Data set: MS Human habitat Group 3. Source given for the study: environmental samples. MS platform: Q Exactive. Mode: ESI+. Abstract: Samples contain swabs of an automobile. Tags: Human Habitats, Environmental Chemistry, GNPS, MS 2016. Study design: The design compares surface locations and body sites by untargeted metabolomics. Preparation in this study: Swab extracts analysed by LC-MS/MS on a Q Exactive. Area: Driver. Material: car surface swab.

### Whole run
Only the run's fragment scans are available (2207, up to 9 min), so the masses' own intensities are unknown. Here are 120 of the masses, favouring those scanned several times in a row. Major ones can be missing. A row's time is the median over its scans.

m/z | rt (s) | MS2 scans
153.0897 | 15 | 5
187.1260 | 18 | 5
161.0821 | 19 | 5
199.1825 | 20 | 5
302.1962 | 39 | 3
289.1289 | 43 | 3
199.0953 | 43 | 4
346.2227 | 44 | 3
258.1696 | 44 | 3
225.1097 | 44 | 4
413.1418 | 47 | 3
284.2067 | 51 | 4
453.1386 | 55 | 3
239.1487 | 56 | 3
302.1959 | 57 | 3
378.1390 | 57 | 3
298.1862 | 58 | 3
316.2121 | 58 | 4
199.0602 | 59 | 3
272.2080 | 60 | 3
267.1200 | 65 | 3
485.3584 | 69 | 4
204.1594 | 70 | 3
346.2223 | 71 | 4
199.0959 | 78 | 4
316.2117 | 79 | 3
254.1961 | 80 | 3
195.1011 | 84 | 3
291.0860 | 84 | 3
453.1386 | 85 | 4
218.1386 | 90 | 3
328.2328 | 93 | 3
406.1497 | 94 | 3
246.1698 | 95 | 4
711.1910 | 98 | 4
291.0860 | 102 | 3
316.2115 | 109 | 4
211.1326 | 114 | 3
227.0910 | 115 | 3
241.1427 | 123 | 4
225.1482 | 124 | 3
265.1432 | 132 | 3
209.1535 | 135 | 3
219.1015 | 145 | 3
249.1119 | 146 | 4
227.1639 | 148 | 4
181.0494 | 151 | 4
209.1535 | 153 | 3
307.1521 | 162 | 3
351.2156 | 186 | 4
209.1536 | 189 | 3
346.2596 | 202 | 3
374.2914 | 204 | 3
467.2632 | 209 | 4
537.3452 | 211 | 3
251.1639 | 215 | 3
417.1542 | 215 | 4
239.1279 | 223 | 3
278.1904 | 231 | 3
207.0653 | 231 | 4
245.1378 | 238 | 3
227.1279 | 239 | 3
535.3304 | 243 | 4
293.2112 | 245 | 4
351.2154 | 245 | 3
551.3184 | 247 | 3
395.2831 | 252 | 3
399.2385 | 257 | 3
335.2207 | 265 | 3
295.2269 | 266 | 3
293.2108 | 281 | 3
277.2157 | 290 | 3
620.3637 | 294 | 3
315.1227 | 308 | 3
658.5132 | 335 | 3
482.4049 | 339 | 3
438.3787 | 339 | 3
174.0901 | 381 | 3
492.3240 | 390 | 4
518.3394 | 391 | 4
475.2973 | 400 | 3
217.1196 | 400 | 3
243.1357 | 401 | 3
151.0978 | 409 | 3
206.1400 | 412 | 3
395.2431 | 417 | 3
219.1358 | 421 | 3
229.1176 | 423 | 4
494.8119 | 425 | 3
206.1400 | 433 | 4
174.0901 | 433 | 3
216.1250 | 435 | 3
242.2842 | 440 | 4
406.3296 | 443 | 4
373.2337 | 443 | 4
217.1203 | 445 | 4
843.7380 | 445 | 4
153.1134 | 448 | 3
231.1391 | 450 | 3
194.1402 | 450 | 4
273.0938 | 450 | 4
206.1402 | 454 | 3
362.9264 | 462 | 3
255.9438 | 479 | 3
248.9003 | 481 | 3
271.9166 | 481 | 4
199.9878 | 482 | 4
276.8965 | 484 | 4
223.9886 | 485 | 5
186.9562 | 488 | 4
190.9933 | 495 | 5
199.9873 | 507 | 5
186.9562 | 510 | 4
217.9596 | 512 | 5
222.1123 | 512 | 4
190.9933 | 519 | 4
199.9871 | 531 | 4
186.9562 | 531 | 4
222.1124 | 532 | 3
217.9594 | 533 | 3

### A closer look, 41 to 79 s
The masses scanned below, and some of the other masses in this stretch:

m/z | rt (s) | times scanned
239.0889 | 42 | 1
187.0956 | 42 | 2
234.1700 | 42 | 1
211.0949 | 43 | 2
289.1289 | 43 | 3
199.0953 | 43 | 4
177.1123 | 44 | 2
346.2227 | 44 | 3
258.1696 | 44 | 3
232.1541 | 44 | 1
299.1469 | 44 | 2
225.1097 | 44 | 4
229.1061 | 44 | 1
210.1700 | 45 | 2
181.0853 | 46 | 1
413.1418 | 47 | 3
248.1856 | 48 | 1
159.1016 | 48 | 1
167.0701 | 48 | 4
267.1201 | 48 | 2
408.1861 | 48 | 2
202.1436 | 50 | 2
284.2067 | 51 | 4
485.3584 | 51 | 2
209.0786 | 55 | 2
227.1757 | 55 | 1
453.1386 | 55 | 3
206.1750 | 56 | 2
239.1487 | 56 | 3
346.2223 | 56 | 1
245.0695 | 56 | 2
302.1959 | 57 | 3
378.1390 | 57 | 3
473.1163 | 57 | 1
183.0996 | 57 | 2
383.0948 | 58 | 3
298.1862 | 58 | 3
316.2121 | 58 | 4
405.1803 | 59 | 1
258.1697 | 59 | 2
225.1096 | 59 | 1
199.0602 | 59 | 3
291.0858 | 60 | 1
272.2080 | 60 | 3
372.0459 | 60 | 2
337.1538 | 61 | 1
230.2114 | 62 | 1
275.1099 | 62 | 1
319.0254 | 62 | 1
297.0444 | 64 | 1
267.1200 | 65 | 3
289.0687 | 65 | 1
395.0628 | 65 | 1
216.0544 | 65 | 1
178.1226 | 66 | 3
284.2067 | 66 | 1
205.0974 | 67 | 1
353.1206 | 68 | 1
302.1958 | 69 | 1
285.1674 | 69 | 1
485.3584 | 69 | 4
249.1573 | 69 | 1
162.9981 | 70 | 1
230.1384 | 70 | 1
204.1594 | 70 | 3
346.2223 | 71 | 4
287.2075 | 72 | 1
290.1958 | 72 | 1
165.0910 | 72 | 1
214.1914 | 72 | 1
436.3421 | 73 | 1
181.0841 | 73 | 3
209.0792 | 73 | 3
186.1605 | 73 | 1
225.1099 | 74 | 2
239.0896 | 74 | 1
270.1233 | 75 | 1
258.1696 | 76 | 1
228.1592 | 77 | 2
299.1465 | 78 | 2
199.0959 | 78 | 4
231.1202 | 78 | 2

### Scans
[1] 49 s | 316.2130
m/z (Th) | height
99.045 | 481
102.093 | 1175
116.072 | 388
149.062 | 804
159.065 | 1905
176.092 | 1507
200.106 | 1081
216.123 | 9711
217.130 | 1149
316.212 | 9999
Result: Ion formula probably C16H30NO5+. A better scan would help confirm this. Estimated probability 0.67.
Assigned peaks: m/z 116.072 C5H10NO2+ | m/z 159.065 C7H11O4+ | m/z 176.092 C7H14NO4+ | m/z 216.123 C10H18NO4+ | m/z 316.212 precursor
Chance of each structure for C16H29NO5 [M+H]+: COC(=O)CCC(=O)OCCN1C(C)(C)CC(O)CC1(C)C: 26% | other: 74%

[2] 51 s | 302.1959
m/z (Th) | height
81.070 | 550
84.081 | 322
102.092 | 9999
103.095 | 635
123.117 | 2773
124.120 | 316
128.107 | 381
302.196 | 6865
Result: Tentatively CC1(C)CC(OC(=O)CCC(=O)O)CC(C)(C)N1CCO (C15H27NO5, [M+H]+). Estimated probability 0.66.
Assigned peaks: m/z 81.070 C6H9+ | m/z 102.092 C5H12NO+ | m/z 123.117 C9H15+ | m/z 302.196 precursor
Chance of each structure for C15H27NO5 [M+H]+: CC1(C)CC(OC(=O)CCC(=O)O)CC(C)(C)N1CCO: 66% | CC1(C)CC(O)CC(C)(C)N1CCOC(=O)CCC(=O)O: 5% | CCON1C(C)(C)CC(OC(=O)CCC(=O)O)CC1(C)C: 4% | CC(O)N1C(C)(C)CC(OC(=O)CCC(=O)O)CC1(C)C: 3% | other: 22%

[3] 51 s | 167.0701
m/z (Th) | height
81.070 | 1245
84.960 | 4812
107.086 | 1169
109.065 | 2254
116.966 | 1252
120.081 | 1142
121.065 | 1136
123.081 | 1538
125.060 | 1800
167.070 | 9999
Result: Losses from the precursor: C2H2O to 125.060, CH2O2 to 121.065, C3H2O3 to 81.070. By mass alone: 125.060 C7H9O2+, 121.065 C8H9O+, 109.065 C7H9O+, 107.086 C8H11+, 81.070 C6H9+.

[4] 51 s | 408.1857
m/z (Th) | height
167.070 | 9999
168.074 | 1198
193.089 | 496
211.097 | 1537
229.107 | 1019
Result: [M+NH4]+ of C17H26O10; a weak lead is COc1cc(CC(O)CO)cc(OC)c1OC1OC(CO)C(O)C(O)C1O or something close to it. Estimated probability 0.53.
Assigned peaks: m/z 167.070 C9H11O3+ | m/z 211.097 C11H15O4+ | m/z 229.107 C11H17O5+

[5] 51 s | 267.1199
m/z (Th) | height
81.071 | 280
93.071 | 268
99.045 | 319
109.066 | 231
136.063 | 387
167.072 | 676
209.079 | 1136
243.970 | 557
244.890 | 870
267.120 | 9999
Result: Ion formula probably C12H20NaO5+. A better scan would help confirm this.

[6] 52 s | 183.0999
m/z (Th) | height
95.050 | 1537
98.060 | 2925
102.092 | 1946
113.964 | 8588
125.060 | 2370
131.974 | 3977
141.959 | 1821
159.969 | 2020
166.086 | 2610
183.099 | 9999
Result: The ion is C6H11N6O+. May be an in-source fragment. Some main peaks are unassigned, so the spectrum may be mixed.

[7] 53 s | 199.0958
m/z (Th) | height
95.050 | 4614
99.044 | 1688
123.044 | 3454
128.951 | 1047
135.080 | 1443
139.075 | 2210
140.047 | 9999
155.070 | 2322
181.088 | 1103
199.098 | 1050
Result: C10H15O4+; most likely C10H14O4 as [M+H]+. No structure assigned. A better scan would help confirm this. Estimated probability 0.79.
Assigned peaks: m/z 95.050 C6H7O+ | m/z 99.044 C5H7O2+ | m/z 123.044 C7H7O2+ (C3H8O2 lost) | m/z 139.075 C8H11O2+ (C2H4O2 lost) | m/z 140.047 C7H8O3+• | m/z 155.070 C8H11O3+ (C2H4O lost) | m/z 199.098 precursor

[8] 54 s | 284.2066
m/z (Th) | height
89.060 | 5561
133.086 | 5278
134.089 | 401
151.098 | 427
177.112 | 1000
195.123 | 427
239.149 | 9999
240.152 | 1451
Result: Tentatively 3,6,9,12,15-Pentaoxaheptadecan-1-ol, CCOCCOCCOCCOCCOCCO (C12H26O6, [M+NH4]+). Estimated probability 0.55.
Assigned peaks: m/z 89.060 C4H9O2+ | m/z 133.086 C6H13O3+ | m/z 195.123 C8H19O5+ (C4H11NO lost) | m/z 239.149 C10H23O6+ (C2H7N lost)
Chance of each structure for C12H26O6 [M+NH4]+: 3,6,9,12,15-Pentaoxaheptadecan-1-ol, CCOCCOCCOCCOCCOCCO: 55% | other: 45%

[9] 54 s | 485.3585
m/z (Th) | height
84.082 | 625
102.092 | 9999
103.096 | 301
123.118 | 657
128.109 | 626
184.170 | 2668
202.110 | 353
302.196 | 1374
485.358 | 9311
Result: [M+H]+ of C26H48N2O6, probably CC1(C)CC(OC(=O)CCC(=O)OC2CC(C)(C)N(CCO)C(C)(C)C2)CC(C)(C)N1CCO. Estimated probability 0.72. Class: Piperidines.
Assigned peaks: m/z 102.092 C5H12NO+ | m/z 184.170 C11H22NO+ (*C1CC(C)(C)N(CCO)C(C)(C)C1) | m/z 302.196 C15H28NO5+ (*OC(=O)CCC(=O)OC1CC(C)(C)N(CCO)C(C)(C)C1) | m/z 485.358 precursor
Chance of each structure for C26H48N2O6 [M+H]+: CC1(C)CC(OC(=O)CCC(=O)OC2CC(C)(C)N(CCO)C(C)(C)C2)CC(C)(C)N1CCO: 72% | CCON1C(C)(C)CC(OC(=O)CCC(=O)OC2CC(C)(C)N(OCC)C(C)(C)C2)CC1(C)C: 4% | other: 24%

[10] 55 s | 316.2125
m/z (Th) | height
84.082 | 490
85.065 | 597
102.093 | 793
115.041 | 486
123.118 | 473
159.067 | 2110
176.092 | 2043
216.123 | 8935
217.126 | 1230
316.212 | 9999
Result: Ion formula probably C16H30NO5+. A better scan would help confirm this. Estimated probability 0.70.
Assigned peaks: m/z 85.065 C5H9O+ | m/z 159.067 C10H9NO+• | m/z 176.092 C7H14NO4+ | m/z 216.123 C10H18NO4+ | m/z 316.212 precursor
Chance of each structure for C16H29NO5 [M+H]+: COC(=O)CCC(=O)OCCN1C(C)(C)CC(O)CC1(C)C: 26% | other: 74%

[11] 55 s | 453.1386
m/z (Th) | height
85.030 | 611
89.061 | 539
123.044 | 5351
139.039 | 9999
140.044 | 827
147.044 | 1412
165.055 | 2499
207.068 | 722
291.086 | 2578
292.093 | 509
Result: [M+H]+ of C21H24O11; a weak lead is Catechin 7-O-glucopyranoside, OCC1OC(Oc2cc(O)c3c(c2)OC(c2ccc(O)c(O)c2)C(O)C3)C(O)C(O)C1O or something close to it. Estimated probability 0.50. Class: Flavonoids.
Assigned peaks: m/z 85.030 C4H5O2+ | m/z 123.044 C7H7O2+ | m/z 139.039 C7H7O3+ | m/z 147.044 C9H7O2+ | m/z 165.055 C9H9O3+ | m/z 291.086 C15H15O6+

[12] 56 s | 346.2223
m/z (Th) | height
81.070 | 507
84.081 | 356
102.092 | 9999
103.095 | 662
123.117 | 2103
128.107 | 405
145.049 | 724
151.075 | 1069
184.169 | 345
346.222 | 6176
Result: C17H32NO6+; most likely C17H31NO6 as [M+H]+. No structure assigned. A better scan would help confirm this. Estimated probability 0.86.
Assigned peaks: m/z 81.070 C6H9+ | m/z 102.092 C5H12NO+ | m/z 123.117 C9H15+ | m/z 128.107 C7H14NO+ | m/z 145.049 C6H9O4+ | m/z 151.075 C9H11O2+ | m/z 346.222 precursor
Chance of each structure for C17H31NO6 [M+H]+: CC1(C)CC(OC(=O)CCC(=O)OCCO)CC(C)(C)N1CCO (in silico): 13% | CC1(C)CC(OCCOC(=O)CCC(=O)O)CC(C)(C)N1CCO (in silico): 4% | other: 83%

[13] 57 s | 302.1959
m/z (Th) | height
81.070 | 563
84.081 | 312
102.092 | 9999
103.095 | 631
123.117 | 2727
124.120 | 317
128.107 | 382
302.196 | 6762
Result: Tentatively CC1(C)CC(OC(=O)CCC(=O)O)CC(C)(C)N1CCO (C15H27NO5, [M+H]+). Estimated probability 0.66.
Assigned peaks: m/z 81.070 C6H9+ | m/z 102.092 C5H12NO+ | m/z 123.117 C9H15+ | m/z 302.196 precursor
Chance of each structure for C15H27NO5 [M+H]+: CC1(C)CC(OC(=O)CCC(=O)O)CC(C)(C)N1CCO: 66% | CC1(C)CC(O)CC(C)(C)N1CCOC(=O)CCC(=O)O: 5% | CCON1C(C)(C)CC(OC(=O)CCC(=O)O)CC1(C)C: 4% | CC(O)N1C(C)(C)CC(OC(=O)CCC(=O)O)CC1(C)C: 3% | other: 22%

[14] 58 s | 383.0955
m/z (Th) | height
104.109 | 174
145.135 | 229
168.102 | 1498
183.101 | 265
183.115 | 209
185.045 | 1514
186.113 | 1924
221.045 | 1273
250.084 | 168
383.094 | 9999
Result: C15H20NaO10+; most likely C15H20O10 as [M+Na]+. No structure assigned.

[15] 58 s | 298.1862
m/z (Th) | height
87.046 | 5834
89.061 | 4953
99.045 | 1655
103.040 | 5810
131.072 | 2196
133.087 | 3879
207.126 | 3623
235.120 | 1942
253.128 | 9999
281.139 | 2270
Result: The ion is C12H28NO7+. A better scan would help confirm this.

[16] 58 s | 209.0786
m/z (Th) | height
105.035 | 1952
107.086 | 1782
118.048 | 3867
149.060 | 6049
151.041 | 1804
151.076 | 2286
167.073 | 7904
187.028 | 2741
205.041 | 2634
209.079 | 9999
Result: Ion formula probably C9H14NaO4+. A better scan would help confirm this. Some main peaks are unassigned, so the spectrum may be mixed.

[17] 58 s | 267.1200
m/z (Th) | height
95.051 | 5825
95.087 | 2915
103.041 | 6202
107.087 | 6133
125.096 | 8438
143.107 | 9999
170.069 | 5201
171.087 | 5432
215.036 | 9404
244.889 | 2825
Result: By mass alone: 171.087 C6H11N4O2+, 143.107 C8H15O2+.

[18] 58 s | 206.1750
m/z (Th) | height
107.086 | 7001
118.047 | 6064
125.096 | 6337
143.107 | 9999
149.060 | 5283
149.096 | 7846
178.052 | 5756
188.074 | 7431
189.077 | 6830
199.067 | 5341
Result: C10H24NO3+; most likely C10H20O3 as [M+NH4]+. No structure assigned. Some main peaks are unassigned, so the spectrum may be mixed.

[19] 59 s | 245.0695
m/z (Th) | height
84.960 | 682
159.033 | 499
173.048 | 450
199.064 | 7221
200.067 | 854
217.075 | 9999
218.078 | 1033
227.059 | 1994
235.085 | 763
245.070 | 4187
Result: Reads as metal adduct ion. Estimated probability 0.85.

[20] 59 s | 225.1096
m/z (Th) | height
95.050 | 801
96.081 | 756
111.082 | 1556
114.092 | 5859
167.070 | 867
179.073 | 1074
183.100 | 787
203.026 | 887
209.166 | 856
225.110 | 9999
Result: Ion formula probably C10H18NaO4+. A better scan would help confirm this.

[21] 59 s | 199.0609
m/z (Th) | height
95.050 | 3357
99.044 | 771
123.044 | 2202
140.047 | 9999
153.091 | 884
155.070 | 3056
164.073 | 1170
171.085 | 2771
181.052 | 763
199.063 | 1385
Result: [M+H]+ of C9H10O5; a weak lead is Syringic acid, COc1cc(C(=O)O)cc(OC)c1O or something close to it. Estimated probability 0.53.
Assigned peaks: m/z 95.050 C6H7O+ | m/z 99.044 C5H7O2+ | m/z 123.044 C7H7O2+ (C2H4O3 lost) | m/z 140.047 C7H8O3+• | m/z 155.070 C8H11O3+ (CO2 lost)
Chance of each structure for C9H10O5 [M+H]+: Syringic acid, COc1cc(C(=O)O)cc(OC)c1O: 34% | 3-Hydroxy-4,5-dimethoxybenzoic acid, COc1cc(C(=O)O)cc(O)c1OC: 16% | other: 50%

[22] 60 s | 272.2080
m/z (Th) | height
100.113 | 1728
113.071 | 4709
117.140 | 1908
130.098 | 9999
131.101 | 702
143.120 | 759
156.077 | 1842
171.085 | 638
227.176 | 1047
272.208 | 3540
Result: Ion formula probably C12H26N5O2+. Estimated probability 0.65.
Assigned peaks: m/z 100.113 C6H14N+ | m/z 113.071 C5H9N2O+ | m/z 130.098 C5H12N3O+ | m/z 156.077 C6H10N3O2+ | m/z 272.208 precursor

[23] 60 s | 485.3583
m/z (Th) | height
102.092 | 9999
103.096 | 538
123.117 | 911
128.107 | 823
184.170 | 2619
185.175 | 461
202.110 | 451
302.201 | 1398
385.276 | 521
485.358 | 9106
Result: [M+H]+ of C26H48N2O6, probably CC1(C)CC(OC(=O)CCC(=O)OC2CC(C)(C)N(CCO)C(C)(C)C2)CC(C)(C)N1CCO. Estimated probability 0.71. Class: Piperidines.
Assigned peaks: m/z 102.092 C5H12NO+ | m/z 123.117 C9H15+ | m/z 128.107 C7H14NO+ | m/z 184.170 C11H22NO+ (*C1CC(C)(C)N(CCO)C(C)(C)C1) | m/z 485.358 precursor
Chance of each structure for C26H48N2O6 [M+H]+: CC1(C)CC(OC(=O)CCC(=O)OC2CC(C)(C)N(CCO)C(C)(C)C2)CC(C)(C)N1CCO: 71% | CCON1C(C)(C)CC(OC(=O)CCC(=O)OC2CC(C)(C)N(OCC)C(C)(C)C2)CC1(C)C: 4% | other: 25%

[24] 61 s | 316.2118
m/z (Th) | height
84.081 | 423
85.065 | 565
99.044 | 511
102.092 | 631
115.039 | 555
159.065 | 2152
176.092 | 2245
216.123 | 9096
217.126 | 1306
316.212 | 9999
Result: Tentatively COC(=O)CCC(=O)OCCN1C(C)(C)CC(O)CC1(C)C (C16H29NO5, [M+H]+). Estimated probability 0.65.
Assigned peaks: m/z 84.081 C5H10N+ | m/z 85.065 C5H9O+ | m/z 99.044 C5H7O2+ | m/z 102.092 C5H12NO+ | m/z 115.039 C5H7O3+ | m/z 159.065 C7H11O4+ | m/z 176.092 C7H14NO4+ | m/z 216.123 C10H18NO4+ | m/z 316.212 precursor
Chance of each structure for C16H29NO5 [M+H]+: COC(=O)CCC(=O)OCCN1C(C)(C)CC(O)CC1(C)C: 65% | C=C(CC(=O)OC)OOCCN1C(C)(C)CC(O)CC1(C)C: 6% | COC(=O)CCC(=O)OCCN1C(C)(C)CCC(O)C1(C)C: 3% | other: 26%

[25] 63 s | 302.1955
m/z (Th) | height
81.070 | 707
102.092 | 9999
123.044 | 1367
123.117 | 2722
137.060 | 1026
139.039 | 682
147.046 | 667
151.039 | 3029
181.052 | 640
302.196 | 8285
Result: [M+H]+ of C15H27NO5, probably CC1(C)CC(OC(=O)CCC(=O)O)CC(C)(C)N1CCO. Estimated probability 0.71.
Assigned peaks: m/z 81.070 C6H9+ | m/z 102.092 C5H12NO+ | m/z 123.044 C7H7O2+ | m/z 123.117 C9H15+ | m/z 137.060 C8H9O2+ | m/z 139.039 C7H7O3+ | m/z 151.039 C8H7O3+ | m/z 302.196 precursor
Chance of each structure for C15H27NO5 [M+H]+: CC1(C)CC(OC(=O)CCC(=O)O)CC(C)(C)N1CCO: 71% | other: 29%

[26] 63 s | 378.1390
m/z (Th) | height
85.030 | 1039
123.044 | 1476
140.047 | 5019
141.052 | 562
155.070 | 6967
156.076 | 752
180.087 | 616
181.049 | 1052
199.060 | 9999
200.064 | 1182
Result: Elutes with scan 14, and the two masses fit one molecule, C15H20O10, as [M+Na]+ there and [M+NH4]+ here. Glucosyringic acid, COc1cc(C(=O)O)cc(OC)c1OC1OC(CO)C(O)C(O)C1O or a close isomer (C15H20O10, [M+NH4]+). Estimated probability 0.94. Class: Tannins.
Assigned peaks: m/z 123.044 C7H7O2+ | m/z 140.047 C7H8O3+• | m/z 155.070 C8H11O3+ | m/z 180.087 C6H14NO5+ | m/z 181.049 C9H9O4+ | m/z 199.060 C9H11O5+
Chance of each structure for C15H20O10 [M+NH4]+: Glucosyringic acid, COc1cc(C(=O)O)cc(OC)c1OC1OC(CO)C(O)C(O)C1O: 40% | Benzoic acid + 1O, 2MeO, O-Hex, COc1cc(C(=O)OC2OC(CO)C(O)C(O)C2O)cc(OC)c1O: 12% | other: 48%

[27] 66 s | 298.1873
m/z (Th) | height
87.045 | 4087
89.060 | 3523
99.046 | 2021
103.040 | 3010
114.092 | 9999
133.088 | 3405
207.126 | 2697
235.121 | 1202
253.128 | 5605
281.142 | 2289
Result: Ion formula probably C12H28NO7+. A better scan would help confirm this. Estimated probability 0.70.
Assigned peaks: m/z 87.045 C4H7O2+ | m/z 89.060 C4H9O2+ | m/z 207.126 C12H17NO2+• | m/z 253.128 C10H21O7+ (C2H7N lost)

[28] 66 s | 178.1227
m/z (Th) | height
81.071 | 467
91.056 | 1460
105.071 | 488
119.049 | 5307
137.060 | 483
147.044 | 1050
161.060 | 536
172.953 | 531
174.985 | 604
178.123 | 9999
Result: The ion is C11H16NO+. A better scan would help confirm this. Estimated probability 0.97.
Assigned peaks: m/z 119.049 C8H7O+ (C3H9N lost) | m/z 178.123 precursor

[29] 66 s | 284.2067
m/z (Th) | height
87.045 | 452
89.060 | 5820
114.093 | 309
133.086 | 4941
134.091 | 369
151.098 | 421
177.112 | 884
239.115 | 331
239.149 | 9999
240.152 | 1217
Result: Tentatively 3,6,9,12,15-Pentaoxaheptadecan-1-ol, CCOCCOCCOCCOCCOCCO (C12H26O6, [M+NH4]+). Estimated probability 0.55. Class: Organooxygen compounds.
Assigned peaks: m/z 89.060 C4H9O2+ | m/z 133.086 C6H13O3+ | m/z 239.149 C10H23O6+ (C2H7N lost)
Chance of each structure for C12H26O6 [M+NH4]+: 3,6,9,12,15-Pentaoxaheptadecan-1-ol, CCOCCOCCOCCOCCOCCO: 55% | other: 45%

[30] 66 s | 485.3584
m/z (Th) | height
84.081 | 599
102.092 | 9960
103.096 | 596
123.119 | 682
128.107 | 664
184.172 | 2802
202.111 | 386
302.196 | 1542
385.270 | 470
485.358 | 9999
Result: [M+H]+ of C26H48N2O6, probably CC1(C)CC(OC(=O)CCC(=O)OC2CC(C)(C)N(CCO)C(C)(C)C2)CC(C)(C)N1CCO. Estimated probability 0.72. Class: Piperidines.
Assigned peaks: m/z 84.081 C5H10N+ tetrahydropyridinium (piperidine type) | m/z 102.092 C5H12NO+ | m/z 128.107 C7H14NO+ | m/z 302.196 C15H28NO5+ (*OC(=O)CCC(=O)OC1CC(C)(C)N(CCO)C(C)(C)C1) | m/z 385.270 C20H37N2O5+ | m/z 485.358 precursor
Chance of each structure for C26H48N2O6 [M+H]+: CC1(C)CC(OC(=O)CCC(=O)OC2CC(C)(C)N(CCO)C(C)(C)C2)CC(C)(C)N1CCO: 72% | CCON1C(C)(C)CC(OC(=O)CCC(=O)OC2CC(C)(C)N(OCC)C(C)(C)C2)CC1(C)C: 4% | other: 24%

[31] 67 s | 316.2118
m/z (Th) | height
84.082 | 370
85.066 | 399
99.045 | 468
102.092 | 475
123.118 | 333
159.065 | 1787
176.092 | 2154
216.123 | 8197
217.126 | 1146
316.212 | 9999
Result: C16H30NO5+; most likely C16H29NO5 as [M+H]+. No structure assigned. A better scan would help confirm this. Estimated probability 0.92.
Assigned peaks: m/z 99.045 C5H7O2+ | m/z 102.092 C5H12NO+ | m/z 159.065 C7H11O4+ | m/z 176.092 C7H14NO4+ | m/z 216.123 C10H18NO4+ | m/z 316.212 precursor
Chance of each structure for C16H29NO5 [M+H]+: COC(=O)CCC(=O)OCCN1C(C)(C)CC(O)CC1(C)C: 44% | C=C(CC(=O)OC)OOCCN1C(C)(C)CC(O)CC1(C)C: 5% | COC(=O)CCC(=O)OCCN1C(C)(C)CCC(O)C1(C)C: 3% | other: 48%

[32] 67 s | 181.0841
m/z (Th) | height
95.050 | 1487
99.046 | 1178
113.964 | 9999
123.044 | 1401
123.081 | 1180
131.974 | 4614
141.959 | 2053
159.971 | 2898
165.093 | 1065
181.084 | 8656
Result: Ion formula probably C8H14NaO3+. This ion alone may not settle the call. Some main peaks are unassigned, so the spectrum may be mixed.

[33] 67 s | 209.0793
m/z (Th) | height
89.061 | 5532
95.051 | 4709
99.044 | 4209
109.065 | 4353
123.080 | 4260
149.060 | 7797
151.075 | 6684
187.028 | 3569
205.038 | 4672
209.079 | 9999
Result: Ion formula probably C9H14NaO4+. A better scan would help confirm this.

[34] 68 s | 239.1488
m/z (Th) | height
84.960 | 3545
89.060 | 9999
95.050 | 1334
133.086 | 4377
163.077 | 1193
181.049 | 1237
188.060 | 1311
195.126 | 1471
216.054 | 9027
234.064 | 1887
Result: The ion is C10H23O6+. May be an in-source fragment. Some main peaks are unassigned, so the spectrum may be mixed.

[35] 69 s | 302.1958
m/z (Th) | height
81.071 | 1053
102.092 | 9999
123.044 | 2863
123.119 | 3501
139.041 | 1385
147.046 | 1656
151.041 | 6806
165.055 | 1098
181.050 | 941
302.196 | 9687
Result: Tentatively CC1(C)CC(OC(=O)CCC(=O)O)CC(C)(C)N1CCO (C15H27NO5, [M+H]+). A better scan would help confirm this. Estimated probability 0.59.
Assigned peaks: m/z 81.071 C6H9+ | m/z 102.092 C5H12NO+ | m/z 123.044 C7H7O2+ | m/z 165.055 C9H9O3+ | m/z 302.196 precursor
Chance of each structure for C15H27NO5 [M+H]+: CC1(C)CC(OC(=O)CCC(=O)O)CC(C)(C)N1CCO: 59% | CC1(C)CC(O)CC(C)(C)N1CCOC(=O)CCC(=O)O: 4% | CCON1C(C)(C)CC(OC(=O)CCC(=O)O)CC1(C)C: 3% | CC(O)N1C(C)(C)CC(OC(=O)CCC(=O)O)CC1(C)C: 3% | other: 31%

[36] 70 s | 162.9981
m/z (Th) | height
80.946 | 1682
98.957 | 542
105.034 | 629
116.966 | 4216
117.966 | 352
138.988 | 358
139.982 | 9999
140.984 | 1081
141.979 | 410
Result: Reads as inorganic or metal-containing ion. Estimated probability 0.80.

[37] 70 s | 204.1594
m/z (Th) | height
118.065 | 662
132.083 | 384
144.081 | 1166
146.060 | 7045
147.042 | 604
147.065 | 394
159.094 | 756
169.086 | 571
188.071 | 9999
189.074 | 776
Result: Ion formula probably C10H22NO3+. The call may need more than this one scan. Some main peaks are unassigned, so the spectrum may be mixed.

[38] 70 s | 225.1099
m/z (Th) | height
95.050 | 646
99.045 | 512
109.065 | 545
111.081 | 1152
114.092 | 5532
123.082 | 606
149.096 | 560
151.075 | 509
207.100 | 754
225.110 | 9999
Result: Ion formula probably C10H18NaO4+. A better scan would help confirm this.

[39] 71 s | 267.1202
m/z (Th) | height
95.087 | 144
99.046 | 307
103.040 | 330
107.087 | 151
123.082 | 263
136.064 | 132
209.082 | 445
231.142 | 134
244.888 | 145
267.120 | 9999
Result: Ion formula probably C12H20NaO5+. The call may need more than this one scan.

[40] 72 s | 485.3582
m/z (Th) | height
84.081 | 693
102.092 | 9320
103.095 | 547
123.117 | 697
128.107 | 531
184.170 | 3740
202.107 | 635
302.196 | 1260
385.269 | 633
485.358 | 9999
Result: C26H49N2O6+; most likely C26H48N2O6 as [M+H]+. No structure assigned. Estimated probability 0.97. Class: Piperidines.
Assigned peaks: m/z 84.081 C5H10N+ | m/z 102.092 C5H12NO+ | m/z 123.117 C9H15+ | m/z 128.107 C7H14NO+ | m/z 184.170 C11H22NO+ | m/z 202.107 C9H16NO4+ | m/z 302.196 C15H28NO5+ | m/z 385.269 C20H37N2O5+ | m/z 485.358 precursor
Chance of each structure for C26H48N2O6 [M+H]+: CC1(C)CC(OC(=O)CCC(=O)OC2CC(C)(C)N(CCO)C(C)(C)C2)CC(C)(C)N1CCO: 49% | CCON1C(C)(C)CC(OC(=O)CCC(=O)OC2CC(C)(C)N(OCC)C(C)(C)C2)CC1(C)C: 5% | other: 46%

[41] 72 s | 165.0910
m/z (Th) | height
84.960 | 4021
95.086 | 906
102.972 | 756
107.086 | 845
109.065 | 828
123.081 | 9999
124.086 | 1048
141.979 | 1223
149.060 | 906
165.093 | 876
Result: C10H13O2+; most likely C10H12O2 as [M+H]+. No structure assigned. Estimated probability 0.83.
Assigned peaks: m/z 95.086 C7H11+ (C3H2O2 lost) | m/z 107.086 C8H11+ (C2H2O2 lost) | m/z 109.065 C7H9O+ (C3H4O lost) | m/z 149.060 C9H9O2+ (CH4 lost)

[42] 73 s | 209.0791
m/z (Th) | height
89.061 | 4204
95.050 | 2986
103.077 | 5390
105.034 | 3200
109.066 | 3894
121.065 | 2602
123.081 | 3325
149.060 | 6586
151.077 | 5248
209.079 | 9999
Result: Ion formula probably C9H14NaO4+. A better scan would help confirm this.

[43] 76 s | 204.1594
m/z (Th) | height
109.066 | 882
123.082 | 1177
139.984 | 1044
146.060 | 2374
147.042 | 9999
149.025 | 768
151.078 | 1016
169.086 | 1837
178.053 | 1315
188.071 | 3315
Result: Ion formula probably C10H22NO3+. The call may need more than this one scan. Some main peaks are unassigned, so the spectrum may be mixed.

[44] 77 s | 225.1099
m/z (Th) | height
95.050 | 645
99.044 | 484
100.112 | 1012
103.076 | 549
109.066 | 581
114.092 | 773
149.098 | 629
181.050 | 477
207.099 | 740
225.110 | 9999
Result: Ion formula probably C10H18NaO4+. A better scan would help confirm this.

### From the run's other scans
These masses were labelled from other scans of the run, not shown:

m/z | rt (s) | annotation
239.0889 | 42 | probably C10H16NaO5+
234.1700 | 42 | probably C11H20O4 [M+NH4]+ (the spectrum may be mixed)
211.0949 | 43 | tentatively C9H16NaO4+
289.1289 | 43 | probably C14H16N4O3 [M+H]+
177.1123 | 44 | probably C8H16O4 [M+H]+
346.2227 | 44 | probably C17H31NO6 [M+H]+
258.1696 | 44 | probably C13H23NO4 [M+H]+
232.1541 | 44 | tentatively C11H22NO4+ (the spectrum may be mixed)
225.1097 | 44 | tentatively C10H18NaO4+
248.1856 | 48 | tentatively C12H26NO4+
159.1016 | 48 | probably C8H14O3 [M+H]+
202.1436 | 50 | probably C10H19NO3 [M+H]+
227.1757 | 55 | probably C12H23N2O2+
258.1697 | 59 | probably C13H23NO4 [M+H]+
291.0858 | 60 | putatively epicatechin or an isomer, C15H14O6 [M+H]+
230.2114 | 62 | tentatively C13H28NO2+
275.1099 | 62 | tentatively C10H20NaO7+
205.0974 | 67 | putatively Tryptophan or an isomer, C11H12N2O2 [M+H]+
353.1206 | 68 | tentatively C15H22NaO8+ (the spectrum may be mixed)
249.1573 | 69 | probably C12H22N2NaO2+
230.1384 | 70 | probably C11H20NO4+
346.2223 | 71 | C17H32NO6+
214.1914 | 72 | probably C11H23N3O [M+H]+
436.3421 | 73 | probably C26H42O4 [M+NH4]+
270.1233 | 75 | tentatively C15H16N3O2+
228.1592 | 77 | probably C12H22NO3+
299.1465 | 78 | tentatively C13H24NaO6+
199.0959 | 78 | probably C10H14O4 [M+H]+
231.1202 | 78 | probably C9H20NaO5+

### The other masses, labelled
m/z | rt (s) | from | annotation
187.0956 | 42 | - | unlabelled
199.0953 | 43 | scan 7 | probably C10H14O4 [M+H]+
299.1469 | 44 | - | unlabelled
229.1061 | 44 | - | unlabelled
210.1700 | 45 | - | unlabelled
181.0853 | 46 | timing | probably [M+H-H2O]+ of the molecule that gives 199.0953 (C10H14O4)
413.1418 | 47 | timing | probably [M+Na]+ of the molecule that gives 408.1861 (tentatively COc1cc(CC(O)CO)cc(OC)c1OC1OC(CO)C(O)C(O)C1O or an isomer)
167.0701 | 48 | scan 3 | unlabelled
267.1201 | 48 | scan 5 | tentatively C12H20NaO5+
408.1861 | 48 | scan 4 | tentatively COc1cc(CC(O)CO)cc(OC)c1OC1OC(CO)C(O)C(O)C1O or an isomer, C17H26O10 [M+NH4]+
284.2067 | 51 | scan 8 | tentatively 3,6,9,12,15-Pentaoxaheptadecan-1-ol, C12H26O6 [M+NH4]+, usually a lab contaminant
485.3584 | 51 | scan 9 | likely CC1(C)CC(OC(=O)CCC(=O)OC2CC(C)(C)N(CCO)C(C)(C)C2)CC(C)(C)N1CCO, C26H48N2O6 [M+H]+, usually a lab contaminant
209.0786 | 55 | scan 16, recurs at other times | tentatively C9H14NaO4+ (the spectrum may be mixed) (perhaps background, or a peak's tail)
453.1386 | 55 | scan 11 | tentatively Catechin 7-O-glucopyranoside or an isomer, C21H24O11 [M+H]+
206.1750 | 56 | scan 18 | probably C10H20O3 [M+NH4]+ (the spectrum may be mixed)
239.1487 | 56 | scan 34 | probably C10H23O6+ (the spectrum may be mixed)
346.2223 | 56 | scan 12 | probably C17H31NO6 [M+H]+
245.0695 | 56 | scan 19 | probably a metal adduct ion
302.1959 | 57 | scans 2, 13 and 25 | likely CC1(C)CC(OC(=O)CCC(=O)O)CC(C)(C)N1CCO, C15H27NO5 [M+H]+, usually a lab contaminant
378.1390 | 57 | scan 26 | Glucosyringic acid or an isomer, C15H20O10 [M+NH4]+
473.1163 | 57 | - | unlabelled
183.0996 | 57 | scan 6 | probably C6H11N6O+ (the spectrum may be mixed)
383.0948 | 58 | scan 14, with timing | probably [M+Na]+ of the molecule that gives 378.1390 (Glucosyringic acid or an isomer)
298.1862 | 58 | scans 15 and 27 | probably C12H28NO7+
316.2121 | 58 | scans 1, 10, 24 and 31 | tentatively COC(=O)CCC(=O)OCCN1C(C)(C)CC(O)CC1(C)C, C16H29NO5 [M+H]+, usually a lab contaminant
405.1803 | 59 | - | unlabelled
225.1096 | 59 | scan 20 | tentatively C10H18NaO4+
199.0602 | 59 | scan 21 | tentatively Syringic acid or an isomer, C9H10O5 [M+H]+
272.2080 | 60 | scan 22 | tentatively C12H26N5O2+
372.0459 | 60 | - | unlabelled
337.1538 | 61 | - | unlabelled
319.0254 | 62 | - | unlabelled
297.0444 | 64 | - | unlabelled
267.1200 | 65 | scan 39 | tentatively C12H20NaO5+
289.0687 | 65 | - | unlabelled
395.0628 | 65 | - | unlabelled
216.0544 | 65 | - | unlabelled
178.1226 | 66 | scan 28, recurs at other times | probably C11H16NO+ (perhaps background, or a peak's tail)
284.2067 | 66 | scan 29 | tentatively 3,6,9,12,15-Pentaoxaheptadecan-1-ol, C12H26O6 [M+NH4]+, usually a lab contaminant
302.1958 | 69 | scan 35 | tentatively CC1(C)CC(OC(=O)CCC(=O)O)CC(C)(C)N1CCO, C15H27NO5 [M+H]+, usually a lab contaminant
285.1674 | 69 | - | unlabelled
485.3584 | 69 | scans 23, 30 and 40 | likely CC1(C)CC(OC(=O)CCC(=O)OC2CC(C)(C)N(CCO)C(C)(C)C2)CC(C)(C)N1CCO, C26H48N2O6 [M+H]+, usually a lab contaminant
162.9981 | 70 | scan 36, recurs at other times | probably an inorganic or metal-containing ion (perhaps background, or a peak's tail)
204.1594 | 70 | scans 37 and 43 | tentatively C10H22NO3+ (the spectrum may be mixed)
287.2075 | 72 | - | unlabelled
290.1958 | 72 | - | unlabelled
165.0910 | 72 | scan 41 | probably C10H12O2 [M+H]+
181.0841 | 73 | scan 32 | tentatively C8H14NaO3+ (the spectrum may be mixed)
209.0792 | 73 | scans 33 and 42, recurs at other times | tentatively C9H14NaO4+ (perhaps background, or a peak's tail)
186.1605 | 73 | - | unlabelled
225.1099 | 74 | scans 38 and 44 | tentatively C10H18NaO4+
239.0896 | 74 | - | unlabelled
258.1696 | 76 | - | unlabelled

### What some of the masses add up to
- At 43 s, 2 masses probably come from one molecule, C10H14O4: 199.0953 [M+H]+ and 181.0853 [M+H-H2O]+.
- At 48 s, 2 masses probably come from one molecule, tentatively COc1cc(CC(O)CO)cc(OC)c1OC1OC(CO)C(O)C(O)C1O or an isomer (C17H26O10): 408.1861 [M+NH4]+ and 413.1418 [M+Na]+.
- At 57 s, 2 masses probably come from one molecule, Glucosyringic acid or an isomer (C15H20O10): 378.1390 [M+NH4]+ and 383.0948 [M+Na]+.